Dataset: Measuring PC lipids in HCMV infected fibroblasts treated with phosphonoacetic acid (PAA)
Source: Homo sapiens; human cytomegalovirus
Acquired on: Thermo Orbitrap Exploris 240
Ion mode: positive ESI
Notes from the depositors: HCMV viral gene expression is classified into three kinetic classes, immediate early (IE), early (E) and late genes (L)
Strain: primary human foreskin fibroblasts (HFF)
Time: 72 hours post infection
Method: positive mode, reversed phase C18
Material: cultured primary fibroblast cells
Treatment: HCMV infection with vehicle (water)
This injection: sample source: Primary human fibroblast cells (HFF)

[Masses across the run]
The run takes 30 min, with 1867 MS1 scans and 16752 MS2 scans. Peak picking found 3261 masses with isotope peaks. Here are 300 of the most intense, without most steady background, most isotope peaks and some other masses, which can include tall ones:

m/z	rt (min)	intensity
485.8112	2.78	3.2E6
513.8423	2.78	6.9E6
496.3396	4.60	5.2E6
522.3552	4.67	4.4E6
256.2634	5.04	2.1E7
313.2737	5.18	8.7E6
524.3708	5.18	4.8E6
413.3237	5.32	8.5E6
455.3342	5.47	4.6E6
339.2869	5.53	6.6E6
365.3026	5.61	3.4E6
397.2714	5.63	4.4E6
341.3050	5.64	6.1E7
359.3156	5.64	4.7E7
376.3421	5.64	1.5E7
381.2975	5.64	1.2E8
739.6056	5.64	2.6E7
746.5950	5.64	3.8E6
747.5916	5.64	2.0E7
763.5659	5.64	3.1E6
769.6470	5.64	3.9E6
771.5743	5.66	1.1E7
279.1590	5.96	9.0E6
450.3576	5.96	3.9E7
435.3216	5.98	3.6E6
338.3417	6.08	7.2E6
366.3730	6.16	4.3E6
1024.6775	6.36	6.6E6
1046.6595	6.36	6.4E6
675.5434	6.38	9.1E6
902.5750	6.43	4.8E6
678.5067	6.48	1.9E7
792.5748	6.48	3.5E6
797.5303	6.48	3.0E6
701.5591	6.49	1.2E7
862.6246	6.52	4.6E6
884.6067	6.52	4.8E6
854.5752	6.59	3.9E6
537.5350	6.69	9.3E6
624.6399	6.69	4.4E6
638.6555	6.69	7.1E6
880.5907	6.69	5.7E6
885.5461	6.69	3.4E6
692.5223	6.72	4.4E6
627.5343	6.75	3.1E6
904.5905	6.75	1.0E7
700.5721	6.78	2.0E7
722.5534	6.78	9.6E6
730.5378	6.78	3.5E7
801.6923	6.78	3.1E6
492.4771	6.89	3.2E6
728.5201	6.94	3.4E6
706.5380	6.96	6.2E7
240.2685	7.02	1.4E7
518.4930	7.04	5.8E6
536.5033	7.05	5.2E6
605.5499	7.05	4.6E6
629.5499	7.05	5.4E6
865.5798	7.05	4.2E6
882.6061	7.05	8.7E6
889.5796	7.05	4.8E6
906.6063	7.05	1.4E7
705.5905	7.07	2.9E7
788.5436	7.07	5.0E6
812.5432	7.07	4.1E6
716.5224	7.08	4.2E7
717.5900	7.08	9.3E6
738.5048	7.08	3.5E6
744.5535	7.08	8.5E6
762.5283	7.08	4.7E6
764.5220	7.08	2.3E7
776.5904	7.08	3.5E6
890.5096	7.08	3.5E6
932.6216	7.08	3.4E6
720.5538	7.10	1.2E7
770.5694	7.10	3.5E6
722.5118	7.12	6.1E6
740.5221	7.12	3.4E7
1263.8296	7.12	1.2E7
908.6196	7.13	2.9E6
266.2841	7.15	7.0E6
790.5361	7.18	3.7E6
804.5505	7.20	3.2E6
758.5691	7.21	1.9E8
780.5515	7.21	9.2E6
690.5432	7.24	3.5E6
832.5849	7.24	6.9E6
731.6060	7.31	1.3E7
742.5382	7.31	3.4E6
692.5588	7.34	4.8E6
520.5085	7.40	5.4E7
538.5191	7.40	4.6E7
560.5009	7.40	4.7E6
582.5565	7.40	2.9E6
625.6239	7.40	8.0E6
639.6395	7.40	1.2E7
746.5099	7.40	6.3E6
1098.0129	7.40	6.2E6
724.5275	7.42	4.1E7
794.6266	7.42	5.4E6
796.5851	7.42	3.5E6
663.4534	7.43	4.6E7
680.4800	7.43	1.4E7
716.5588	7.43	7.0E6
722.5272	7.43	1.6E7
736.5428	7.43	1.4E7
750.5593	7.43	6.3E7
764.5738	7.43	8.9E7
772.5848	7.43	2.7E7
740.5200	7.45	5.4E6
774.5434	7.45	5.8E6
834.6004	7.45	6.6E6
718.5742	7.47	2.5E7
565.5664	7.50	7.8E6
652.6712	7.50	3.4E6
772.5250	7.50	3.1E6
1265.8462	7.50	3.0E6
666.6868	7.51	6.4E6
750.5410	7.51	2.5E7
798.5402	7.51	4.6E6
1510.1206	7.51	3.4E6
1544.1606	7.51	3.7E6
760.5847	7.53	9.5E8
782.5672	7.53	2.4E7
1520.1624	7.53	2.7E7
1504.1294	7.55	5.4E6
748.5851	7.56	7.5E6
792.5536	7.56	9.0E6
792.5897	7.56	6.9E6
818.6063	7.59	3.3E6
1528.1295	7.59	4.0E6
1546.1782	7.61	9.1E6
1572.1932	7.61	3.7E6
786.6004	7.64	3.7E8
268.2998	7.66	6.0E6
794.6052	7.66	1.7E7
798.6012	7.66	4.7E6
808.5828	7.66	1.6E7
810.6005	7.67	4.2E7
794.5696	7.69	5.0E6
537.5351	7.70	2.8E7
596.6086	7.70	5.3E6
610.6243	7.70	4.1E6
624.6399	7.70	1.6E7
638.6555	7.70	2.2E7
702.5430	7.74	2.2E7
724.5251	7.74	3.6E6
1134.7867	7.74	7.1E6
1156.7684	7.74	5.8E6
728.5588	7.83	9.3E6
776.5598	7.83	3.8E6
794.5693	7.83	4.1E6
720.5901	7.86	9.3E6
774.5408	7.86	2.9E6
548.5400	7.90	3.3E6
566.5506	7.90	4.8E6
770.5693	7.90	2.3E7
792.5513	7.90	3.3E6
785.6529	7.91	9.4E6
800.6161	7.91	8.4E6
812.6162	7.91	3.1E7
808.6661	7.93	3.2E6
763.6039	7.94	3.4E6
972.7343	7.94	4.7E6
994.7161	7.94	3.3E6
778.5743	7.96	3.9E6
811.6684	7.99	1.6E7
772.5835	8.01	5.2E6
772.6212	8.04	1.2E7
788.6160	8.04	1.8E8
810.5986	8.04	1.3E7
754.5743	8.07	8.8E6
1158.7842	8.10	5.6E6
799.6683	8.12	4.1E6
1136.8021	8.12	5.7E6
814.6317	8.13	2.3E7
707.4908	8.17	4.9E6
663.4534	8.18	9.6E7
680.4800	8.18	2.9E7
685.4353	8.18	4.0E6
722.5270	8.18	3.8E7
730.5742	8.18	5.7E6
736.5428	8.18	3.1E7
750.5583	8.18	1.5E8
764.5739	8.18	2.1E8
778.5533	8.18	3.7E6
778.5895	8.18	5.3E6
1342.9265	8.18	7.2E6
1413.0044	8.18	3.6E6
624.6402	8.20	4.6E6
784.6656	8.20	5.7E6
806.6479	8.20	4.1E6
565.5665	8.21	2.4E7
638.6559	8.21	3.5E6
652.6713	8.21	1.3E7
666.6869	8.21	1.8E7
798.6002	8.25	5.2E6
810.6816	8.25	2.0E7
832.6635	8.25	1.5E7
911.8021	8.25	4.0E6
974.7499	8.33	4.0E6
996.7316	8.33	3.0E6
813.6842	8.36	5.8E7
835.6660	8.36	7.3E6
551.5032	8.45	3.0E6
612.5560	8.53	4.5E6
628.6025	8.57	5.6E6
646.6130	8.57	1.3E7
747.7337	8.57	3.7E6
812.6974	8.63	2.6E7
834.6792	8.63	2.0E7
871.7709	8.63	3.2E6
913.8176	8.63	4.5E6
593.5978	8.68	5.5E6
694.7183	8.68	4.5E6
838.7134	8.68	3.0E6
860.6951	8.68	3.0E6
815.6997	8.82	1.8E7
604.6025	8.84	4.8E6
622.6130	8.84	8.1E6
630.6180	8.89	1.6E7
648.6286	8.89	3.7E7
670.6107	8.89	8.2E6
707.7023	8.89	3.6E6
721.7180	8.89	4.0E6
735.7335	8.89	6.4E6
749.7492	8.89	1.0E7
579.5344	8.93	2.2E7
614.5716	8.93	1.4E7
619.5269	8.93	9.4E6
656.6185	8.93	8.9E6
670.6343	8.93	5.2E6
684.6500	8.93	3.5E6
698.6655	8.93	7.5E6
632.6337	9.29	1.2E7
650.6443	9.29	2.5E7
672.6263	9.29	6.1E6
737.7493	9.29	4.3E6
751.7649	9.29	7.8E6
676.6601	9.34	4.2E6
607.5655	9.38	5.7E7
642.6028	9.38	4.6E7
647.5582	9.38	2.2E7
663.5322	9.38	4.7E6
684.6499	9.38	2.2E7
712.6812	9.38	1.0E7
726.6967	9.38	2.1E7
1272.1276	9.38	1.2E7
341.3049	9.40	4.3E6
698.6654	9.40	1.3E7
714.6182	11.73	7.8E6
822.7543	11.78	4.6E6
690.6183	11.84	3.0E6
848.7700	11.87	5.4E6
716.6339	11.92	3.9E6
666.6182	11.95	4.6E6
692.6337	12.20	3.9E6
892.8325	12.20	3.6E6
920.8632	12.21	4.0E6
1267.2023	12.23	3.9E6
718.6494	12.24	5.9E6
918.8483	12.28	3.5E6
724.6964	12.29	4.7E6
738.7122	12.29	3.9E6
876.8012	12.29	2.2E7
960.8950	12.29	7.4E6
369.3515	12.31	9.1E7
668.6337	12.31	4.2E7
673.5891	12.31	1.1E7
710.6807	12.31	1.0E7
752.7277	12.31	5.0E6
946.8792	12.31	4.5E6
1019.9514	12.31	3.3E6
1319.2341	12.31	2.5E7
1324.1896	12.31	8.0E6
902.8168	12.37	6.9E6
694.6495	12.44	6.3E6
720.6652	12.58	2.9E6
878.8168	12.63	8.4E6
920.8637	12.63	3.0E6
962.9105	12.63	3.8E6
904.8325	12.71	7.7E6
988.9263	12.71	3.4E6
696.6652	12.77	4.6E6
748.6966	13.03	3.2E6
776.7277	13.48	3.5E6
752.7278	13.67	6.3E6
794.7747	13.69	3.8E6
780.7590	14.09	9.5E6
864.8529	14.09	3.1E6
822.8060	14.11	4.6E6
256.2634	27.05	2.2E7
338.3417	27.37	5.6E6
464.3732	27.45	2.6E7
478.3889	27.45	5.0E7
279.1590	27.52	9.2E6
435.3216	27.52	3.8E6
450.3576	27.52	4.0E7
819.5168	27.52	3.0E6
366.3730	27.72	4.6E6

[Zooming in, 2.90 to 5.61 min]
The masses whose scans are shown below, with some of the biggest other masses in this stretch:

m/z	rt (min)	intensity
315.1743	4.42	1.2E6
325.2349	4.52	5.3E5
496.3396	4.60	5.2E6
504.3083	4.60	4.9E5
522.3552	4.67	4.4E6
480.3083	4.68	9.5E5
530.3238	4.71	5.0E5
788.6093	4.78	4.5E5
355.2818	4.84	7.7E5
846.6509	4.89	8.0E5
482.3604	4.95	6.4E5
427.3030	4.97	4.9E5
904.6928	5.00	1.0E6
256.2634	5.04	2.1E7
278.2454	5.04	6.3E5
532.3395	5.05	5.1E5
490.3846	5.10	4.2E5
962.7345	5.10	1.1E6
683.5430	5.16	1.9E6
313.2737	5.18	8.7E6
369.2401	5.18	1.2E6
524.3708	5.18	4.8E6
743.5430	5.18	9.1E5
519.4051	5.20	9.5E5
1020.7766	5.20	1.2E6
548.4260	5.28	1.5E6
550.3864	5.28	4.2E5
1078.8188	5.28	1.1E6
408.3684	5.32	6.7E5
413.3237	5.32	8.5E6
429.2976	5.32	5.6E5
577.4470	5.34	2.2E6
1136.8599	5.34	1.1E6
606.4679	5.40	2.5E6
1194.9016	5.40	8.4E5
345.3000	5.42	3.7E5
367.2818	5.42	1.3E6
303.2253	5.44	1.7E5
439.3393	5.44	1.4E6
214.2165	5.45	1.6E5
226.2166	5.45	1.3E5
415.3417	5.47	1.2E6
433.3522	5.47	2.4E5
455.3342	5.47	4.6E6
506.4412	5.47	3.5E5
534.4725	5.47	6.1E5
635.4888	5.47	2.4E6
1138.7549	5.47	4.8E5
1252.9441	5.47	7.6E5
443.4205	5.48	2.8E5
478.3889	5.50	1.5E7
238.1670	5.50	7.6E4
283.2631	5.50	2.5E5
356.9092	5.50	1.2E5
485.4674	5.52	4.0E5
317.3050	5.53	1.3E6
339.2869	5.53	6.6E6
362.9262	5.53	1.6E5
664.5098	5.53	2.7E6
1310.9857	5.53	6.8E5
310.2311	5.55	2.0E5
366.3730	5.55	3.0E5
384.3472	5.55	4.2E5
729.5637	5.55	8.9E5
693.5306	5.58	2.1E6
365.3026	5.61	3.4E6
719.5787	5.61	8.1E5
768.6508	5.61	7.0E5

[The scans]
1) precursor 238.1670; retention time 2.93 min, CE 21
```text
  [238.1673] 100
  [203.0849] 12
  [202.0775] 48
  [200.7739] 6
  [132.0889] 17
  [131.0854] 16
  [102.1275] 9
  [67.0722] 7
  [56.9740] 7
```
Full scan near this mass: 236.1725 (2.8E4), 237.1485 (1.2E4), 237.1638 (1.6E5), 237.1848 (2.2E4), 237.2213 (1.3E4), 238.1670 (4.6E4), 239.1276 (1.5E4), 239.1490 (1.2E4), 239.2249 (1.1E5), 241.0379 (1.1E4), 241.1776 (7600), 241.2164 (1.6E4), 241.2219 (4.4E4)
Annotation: Tentative composition C18H21+. What was isolated is the M+1 isotope of that ion.

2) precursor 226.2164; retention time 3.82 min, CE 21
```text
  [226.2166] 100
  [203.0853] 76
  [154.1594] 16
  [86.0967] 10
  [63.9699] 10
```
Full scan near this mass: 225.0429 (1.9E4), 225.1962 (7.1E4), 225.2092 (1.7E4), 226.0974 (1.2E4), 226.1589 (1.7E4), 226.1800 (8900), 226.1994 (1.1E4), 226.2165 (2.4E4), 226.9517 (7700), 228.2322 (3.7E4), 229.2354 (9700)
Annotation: Tentative composition C14H28NO+. A better scan would help confirm this. The spectrum may be mixed.

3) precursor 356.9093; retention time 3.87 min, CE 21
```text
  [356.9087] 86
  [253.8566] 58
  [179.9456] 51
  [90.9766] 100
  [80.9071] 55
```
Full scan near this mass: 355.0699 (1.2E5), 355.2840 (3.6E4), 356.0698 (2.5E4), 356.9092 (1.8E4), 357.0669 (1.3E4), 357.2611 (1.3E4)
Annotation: Reads as inorganic or metal-containing ion. The spectrum may be mixed.

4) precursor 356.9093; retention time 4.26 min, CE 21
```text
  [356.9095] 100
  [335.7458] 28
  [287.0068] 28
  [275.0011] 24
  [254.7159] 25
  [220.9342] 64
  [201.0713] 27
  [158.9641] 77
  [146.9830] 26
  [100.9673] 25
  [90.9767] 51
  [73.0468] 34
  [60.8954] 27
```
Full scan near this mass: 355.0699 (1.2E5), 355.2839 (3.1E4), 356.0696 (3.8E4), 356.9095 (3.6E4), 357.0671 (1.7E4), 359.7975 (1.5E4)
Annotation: Reads as inorganic or metal-containing ion.

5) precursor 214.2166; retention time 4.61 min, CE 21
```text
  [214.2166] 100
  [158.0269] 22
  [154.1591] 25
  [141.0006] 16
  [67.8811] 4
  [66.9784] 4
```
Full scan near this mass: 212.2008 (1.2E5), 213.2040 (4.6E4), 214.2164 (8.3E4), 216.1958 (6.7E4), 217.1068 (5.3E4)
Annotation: Tentative composition C13H28NO+.

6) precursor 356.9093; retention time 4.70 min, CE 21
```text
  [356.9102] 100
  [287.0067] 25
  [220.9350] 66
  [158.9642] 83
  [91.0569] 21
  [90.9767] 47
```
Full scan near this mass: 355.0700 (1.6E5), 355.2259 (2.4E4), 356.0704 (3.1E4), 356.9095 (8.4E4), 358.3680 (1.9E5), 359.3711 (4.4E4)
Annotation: Reads as inorganic or metal-containing ion.

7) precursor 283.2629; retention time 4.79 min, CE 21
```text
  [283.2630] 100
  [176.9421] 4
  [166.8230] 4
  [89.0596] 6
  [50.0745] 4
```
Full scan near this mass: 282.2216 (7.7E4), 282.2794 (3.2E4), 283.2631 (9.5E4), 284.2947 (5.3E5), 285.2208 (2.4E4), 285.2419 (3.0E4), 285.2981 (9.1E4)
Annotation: Tentative composition C18H35O2+. A better scan would help confirm this.

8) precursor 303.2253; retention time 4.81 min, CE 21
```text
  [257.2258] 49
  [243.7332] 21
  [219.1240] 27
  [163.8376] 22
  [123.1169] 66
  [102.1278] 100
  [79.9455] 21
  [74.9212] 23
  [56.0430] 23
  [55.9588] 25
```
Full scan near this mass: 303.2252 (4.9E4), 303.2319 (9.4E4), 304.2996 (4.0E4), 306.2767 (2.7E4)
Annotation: Not annotated. The spectrum may be mixed.

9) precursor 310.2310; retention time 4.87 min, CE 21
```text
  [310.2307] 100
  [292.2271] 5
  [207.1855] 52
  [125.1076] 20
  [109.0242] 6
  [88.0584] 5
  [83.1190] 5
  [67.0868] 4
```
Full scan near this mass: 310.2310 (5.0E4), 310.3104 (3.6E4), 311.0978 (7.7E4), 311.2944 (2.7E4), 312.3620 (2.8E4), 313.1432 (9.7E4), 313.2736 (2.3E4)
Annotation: [M+H]+ of C17H31N3S; best candidate, uncertain: N,N'-dicyclohexylthiomorpholine-4-carboximidamide, C1CCC(N=C(NC2CCCCC2)N2CCSCC2)CC1. A better scan would help confirm this.
Chance of each structure for C17H31N3S [M+H]+: N,N'-dicyclohexylthiomorpholine-4-carboximidamide, C1CCC(N=C(NC2CCCCC2)N2CCSCC2)CC1 (0.52) | none of these (0.48)
Assigned peaks: 125.1076 = C7H13N2+ | 207.1855 = C13H23N2+ | 310.2307 = C17H32N3S+ precursor

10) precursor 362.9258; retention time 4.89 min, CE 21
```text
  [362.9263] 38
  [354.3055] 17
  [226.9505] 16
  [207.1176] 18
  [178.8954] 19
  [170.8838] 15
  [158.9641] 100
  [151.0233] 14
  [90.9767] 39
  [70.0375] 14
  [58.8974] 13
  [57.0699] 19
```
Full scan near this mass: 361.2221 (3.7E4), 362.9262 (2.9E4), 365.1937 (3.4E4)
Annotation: Reads as salt cluster ion.

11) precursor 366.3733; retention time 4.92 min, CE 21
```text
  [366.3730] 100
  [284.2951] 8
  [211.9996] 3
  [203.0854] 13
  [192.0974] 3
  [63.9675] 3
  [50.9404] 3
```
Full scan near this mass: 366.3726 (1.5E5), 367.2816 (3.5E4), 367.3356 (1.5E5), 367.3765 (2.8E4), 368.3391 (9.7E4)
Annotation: Tentative composition C24H48NO+. A better scan would help confirm this.

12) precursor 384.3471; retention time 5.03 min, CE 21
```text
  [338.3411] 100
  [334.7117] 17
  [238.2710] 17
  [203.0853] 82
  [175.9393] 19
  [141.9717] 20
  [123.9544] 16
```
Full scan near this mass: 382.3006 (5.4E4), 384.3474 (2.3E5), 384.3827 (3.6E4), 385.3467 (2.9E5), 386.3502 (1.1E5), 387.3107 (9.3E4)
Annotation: Losses from the precursor: CH2O2 to 338.3411.

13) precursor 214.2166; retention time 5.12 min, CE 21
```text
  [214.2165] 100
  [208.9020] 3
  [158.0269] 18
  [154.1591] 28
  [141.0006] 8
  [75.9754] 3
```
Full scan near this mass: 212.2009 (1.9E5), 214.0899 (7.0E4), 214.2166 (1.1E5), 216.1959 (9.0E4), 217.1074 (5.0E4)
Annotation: Tentative composition C13H28NO+.

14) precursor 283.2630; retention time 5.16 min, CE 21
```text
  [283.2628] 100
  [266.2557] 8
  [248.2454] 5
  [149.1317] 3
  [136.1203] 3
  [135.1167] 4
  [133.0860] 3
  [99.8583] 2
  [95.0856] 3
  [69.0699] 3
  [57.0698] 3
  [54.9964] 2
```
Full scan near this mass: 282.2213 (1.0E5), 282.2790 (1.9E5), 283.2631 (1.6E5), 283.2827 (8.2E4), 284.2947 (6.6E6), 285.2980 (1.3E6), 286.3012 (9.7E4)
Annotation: The ion is C18H35O2+. A better scan would help confirm this.

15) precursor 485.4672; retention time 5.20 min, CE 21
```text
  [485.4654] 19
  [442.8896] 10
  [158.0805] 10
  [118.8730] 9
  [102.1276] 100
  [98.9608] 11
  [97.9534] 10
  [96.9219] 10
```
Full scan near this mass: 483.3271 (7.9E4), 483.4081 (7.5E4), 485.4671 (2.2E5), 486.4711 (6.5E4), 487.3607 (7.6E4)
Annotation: Tentative composition C29H61N2O3+. A better scan would help confirm this.
Assigned peaks: 102.1276 = C6H16N+ | 158.0805 = C7H12NO3+ | 485.4654 = C29H61N2O3+ precursor

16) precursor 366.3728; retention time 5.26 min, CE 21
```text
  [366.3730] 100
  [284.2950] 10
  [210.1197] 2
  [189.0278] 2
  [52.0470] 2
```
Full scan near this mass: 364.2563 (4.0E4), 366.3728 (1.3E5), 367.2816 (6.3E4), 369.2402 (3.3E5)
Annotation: Tentative composition C24H48NO+.
Chance of each structure for C24H47NO [M+H]+: N-cyclohexyloctadecanamide, CCCCCCCCCCCCCCCCCC(=O)NC1CCCCC1 (0.11) | none of these (0.89)
Assigned peaks: 284.2950 = C18H38NO+ loss of C6H10 | 366.3730 = C24H48NO+ precursor

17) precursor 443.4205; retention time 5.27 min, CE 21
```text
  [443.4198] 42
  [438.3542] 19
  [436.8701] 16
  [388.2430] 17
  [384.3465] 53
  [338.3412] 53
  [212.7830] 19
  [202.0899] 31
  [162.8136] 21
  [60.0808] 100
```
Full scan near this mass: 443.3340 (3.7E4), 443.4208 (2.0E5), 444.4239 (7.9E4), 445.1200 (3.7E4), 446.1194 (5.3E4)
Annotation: Tentative composition C26H55N2O3+. A better scan would help confirm this.
Assigned peaks: 60.0808 = C3H10N+ | 338.3412 = C22H44NO+ | 384.3465 = C23H46NO3+ loss of C3H9N | 443.4198 = C26H55N2O3+ precursor

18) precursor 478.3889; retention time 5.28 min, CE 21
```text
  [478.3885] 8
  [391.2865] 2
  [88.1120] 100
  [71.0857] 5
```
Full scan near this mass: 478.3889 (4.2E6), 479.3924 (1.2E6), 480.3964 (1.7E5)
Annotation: Tentative composition C29H52NO4+.
Assigned peaks: 71.0857 = C5H11+ | 88.1120 = C5H14N+ | 478.3885 = C29H52NO4+ precursor

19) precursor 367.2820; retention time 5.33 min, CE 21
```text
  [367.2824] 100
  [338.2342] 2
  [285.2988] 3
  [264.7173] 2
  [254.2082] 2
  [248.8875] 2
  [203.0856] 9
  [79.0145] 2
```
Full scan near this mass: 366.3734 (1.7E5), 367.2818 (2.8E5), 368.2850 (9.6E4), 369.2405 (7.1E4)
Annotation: The ion is C20H40NaO4+. Another ion of the same compound would help confirm this.

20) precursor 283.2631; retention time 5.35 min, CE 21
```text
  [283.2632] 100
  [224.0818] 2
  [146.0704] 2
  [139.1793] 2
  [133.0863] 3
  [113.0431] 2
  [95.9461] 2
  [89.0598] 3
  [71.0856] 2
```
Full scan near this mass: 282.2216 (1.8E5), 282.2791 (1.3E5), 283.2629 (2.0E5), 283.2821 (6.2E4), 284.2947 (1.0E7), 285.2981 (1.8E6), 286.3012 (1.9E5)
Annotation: Tentative composition C18H35O2+. May be an in-source fragment.

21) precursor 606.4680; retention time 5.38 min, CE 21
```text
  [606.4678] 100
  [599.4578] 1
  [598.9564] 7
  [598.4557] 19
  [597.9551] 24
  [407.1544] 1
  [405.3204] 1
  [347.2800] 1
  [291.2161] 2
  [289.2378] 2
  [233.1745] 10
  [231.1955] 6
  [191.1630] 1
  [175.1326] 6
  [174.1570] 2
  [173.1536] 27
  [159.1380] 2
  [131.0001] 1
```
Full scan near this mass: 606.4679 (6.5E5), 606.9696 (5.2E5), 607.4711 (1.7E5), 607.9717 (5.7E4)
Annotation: Reads as multiply charged ion. Another ion of the same compound would help confirm this.

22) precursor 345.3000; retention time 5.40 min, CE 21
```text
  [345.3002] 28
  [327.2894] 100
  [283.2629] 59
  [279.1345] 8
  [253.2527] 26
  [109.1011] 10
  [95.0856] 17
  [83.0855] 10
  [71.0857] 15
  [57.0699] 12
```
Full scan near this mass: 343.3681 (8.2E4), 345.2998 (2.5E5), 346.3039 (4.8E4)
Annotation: Probably MG 17:0, C20H40O4, as [M+H]+.
Assigned peaks: 57.0699 = C4H9+ | 71.0857 = C5H11+ | 83.0855 = C6H11+ | 95.0856 = C7H11+ | 109.1011 = C8H13+ | 253.2527 = C17H33O+ loss of C3H8O3 | 283.2629 = C18H35O2+ loss of C2H6O2 | 327.2894 = C20H39O3+ loss of H2O | 345.3002 = C20H41O4+ precursor

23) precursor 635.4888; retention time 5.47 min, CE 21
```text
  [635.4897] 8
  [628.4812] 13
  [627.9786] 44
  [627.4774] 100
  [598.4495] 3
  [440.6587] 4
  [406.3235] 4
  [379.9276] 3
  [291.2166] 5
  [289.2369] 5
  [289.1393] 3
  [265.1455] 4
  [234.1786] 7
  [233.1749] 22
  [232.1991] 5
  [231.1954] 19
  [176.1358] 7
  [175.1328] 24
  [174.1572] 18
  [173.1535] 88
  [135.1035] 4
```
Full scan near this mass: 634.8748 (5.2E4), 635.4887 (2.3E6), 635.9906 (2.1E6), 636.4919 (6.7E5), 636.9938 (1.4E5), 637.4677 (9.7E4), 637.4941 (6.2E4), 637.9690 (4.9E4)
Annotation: Reads as multiply charged ion. Another ion of the same compound would help confirm this.

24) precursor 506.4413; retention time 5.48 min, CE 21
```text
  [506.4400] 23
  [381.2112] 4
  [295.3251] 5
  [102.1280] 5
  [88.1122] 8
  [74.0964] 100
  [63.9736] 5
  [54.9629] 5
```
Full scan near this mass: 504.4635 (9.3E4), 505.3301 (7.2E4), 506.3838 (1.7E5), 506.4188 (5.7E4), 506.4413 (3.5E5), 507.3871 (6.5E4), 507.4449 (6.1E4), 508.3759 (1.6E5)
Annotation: Formula candidates: C28H60NO6+ 0.79.

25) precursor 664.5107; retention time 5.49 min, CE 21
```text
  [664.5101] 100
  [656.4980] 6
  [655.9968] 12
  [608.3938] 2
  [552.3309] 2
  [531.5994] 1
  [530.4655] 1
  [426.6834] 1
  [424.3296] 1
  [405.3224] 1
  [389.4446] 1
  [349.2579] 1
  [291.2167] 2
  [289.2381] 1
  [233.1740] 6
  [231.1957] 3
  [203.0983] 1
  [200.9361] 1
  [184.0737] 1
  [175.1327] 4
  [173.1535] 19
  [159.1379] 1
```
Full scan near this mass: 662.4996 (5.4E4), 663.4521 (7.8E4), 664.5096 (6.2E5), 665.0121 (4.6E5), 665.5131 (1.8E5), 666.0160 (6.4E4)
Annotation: Reads as multiply charged ion. Another ion of the same compound would help confirm this.

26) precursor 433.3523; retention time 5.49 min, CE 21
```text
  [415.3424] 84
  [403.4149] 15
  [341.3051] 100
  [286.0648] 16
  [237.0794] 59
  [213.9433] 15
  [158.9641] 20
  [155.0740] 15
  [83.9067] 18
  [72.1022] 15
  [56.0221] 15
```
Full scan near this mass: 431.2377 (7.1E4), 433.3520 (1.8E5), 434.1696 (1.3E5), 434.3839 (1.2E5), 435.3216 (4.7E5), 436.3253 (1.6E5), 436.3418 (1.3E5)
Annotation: [M+H]+ of C24H48O6; a weak lead is 3-(2,3-Dihydroxypropoxy)-2-hydroxypropyl stearate, CCCCCCCCCCCCCCCCCC(=O)OCC(O)COCC(O)CO or something close to it.

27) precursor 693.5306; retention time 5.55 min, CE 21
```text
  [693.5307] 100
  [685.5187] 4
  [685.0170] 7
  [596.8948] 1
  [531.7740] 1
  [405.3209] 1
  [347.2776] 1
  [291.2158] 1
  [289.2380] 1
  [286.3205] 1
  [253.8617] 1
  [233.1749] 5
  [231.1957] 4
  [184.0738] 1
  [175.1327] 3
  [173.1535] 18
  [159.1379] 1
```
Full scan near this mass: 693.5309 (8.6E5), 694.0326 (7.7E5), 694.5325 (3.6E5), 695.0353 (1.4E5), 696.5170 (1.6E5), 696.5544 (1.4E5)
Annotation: Reads as multiply charged ion. Another ion of the same compound would help confirm this.

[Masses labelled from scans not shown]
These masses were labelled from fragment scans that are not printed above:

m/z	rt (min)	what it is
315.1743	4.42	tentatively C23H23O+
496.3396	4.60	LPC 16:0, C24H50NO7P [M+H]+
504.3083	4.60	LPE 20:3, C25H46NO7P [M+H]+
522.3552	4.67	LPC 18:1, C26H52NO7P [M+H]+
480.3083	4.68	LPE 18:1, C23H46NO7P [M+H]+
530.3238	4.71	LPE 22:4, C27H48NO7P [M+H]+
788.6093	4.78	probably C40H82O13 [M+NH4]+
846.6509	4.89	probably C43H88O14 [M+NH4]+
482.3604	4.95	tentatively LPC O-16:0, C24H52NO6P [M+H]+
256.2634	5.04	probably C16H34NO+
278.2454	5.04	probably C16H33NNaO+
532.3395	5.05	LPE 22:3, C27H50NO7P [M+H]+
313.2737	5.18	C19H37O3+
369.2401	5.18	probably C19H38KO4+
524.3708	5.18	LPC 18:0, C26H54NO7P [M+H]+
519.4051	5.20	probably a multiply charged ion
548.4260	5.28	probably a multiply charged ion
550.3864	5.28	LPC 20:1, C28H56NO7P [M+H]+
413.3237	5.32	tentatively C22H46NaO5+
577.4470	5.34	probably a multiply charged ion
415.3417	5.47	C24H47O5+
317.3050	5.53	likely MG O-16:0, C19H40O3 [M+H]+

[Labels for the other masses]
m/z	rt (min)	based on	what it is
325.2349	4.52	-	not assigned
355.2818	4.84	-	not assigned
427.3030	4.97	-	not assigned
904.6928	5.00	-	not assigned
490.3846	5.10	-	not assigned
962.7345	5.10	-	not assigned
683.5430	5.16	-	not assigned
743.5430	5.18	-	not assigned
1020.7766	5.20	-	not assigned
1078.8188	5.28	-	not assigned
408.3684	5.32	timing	probably [M+NH4]+ of the molecule that gives 413.3237 (tentatively C22H46O5)
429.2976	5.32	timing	probably [M+K]+ of the molecule that gives 413.3237 (tentatively C22H46O5)
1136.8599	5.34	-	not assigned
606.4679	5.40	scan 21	probably a multiply charged ion
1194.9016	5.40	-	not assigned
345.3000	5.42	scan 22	likely MG 17:0, C20H40O4 [M+H]+
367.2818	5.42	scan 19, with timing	probably [M+Na]+ of the molecule that gives 345.3000 (likely MG 17:0)
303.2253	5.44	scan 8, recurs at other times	not assigned (perhaps background, or a peak's tail)
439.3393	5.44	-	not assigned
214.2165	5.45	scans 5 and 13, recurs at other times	tentatively C13H28NO+ (perhaps background, or a peak's tail)
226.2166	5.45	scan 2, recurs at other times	tentatively C14H28NO+ (the spectrum may be mixed) (perhaps background, or a peak's tail)
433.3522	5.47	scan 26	tentatively 3-(2,3-Dihydroxypropoxy)-2-hydroxypropyl stearate or an isomer, C24H48O6 [M+H]+, usually a lab contaminant
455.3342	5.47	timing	probably [M+Na]+ of the molecule that gives 433.3522 (C24H48O6), usually a lab contaminant
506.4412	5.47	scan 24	not assigned
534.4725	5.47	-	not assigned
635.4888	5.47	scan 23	probably a multiply charged ion
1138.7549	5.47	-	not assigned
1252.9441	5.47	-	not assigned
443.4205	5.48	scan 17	tentatively C26H55N2O3+
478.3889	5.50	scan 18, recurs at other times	tentatively C29H52NO4+ (perhaps background, or a peak's tail)
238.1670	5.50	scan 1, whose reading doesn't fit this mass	not assigned
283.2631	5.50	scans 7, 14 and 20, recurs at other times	tentatively C18H35O2+ (perhaps background, or a peak's tail)
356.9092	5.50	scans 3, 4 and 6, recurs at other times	probably an inorganic or metal-containing ion (perhaps background, or a peak's tail)
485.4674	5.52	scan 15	tentatively C29H61N2O3+
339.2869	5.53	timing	probably [M+Na]+ of the molecule that gives 317.3050 (likely MG O-16:0)
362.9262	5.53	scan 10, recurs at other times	probably a salt cluster ion (perhaps background, or a peak's tail)
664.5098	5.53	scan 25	probably a multiply charged ion
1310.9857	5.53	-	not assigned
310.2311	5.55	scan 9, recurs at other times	tentatively N,N'-dicyclohexylthiomorpholine-4-carboximidamide, C17H31N3S [M+H]+ (perhaps background, or a peak's tail)
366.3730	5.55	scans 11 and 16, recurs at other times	tentatively C24H48NO+ (perhaps background, or a peak's tail)
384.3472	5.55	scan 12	not assigned
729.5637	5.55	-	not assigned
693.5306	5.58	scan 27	probably a multiply charged ion
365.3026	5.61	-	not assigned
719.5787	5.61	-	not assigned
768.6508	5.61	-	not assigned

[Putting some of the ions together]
- At 5.32 min, 3 masses probably come from one molecule, C22H46O5: 413.3237 [M+Na]+, 408.3684 [M+NH4]+ and 429.2976 [M+K]+.
- At 5.42 min, 2 masses probably come from one molecule, likely MG 17:0 (C20H40O4): 345.3000 [M+H]+ and 367.2818 [M+Na]+.
- At 5.47 min, 2 masses probably come from one molecule, tentatively 3-(2,3-Dihydroxypropoxy)-2-hydroxypropyl stearate or an isomer (C24H48O6), usually a lab contaminant: 433.3522 [M+H]+ and 455.3342 [M+Na]+.
- At 5.53 min, 2 masses probably come from one molecule, likely MG O-16:0 (C19H40O3): 317.3050 [M+H]+ and 339.2869 [M+Na]+.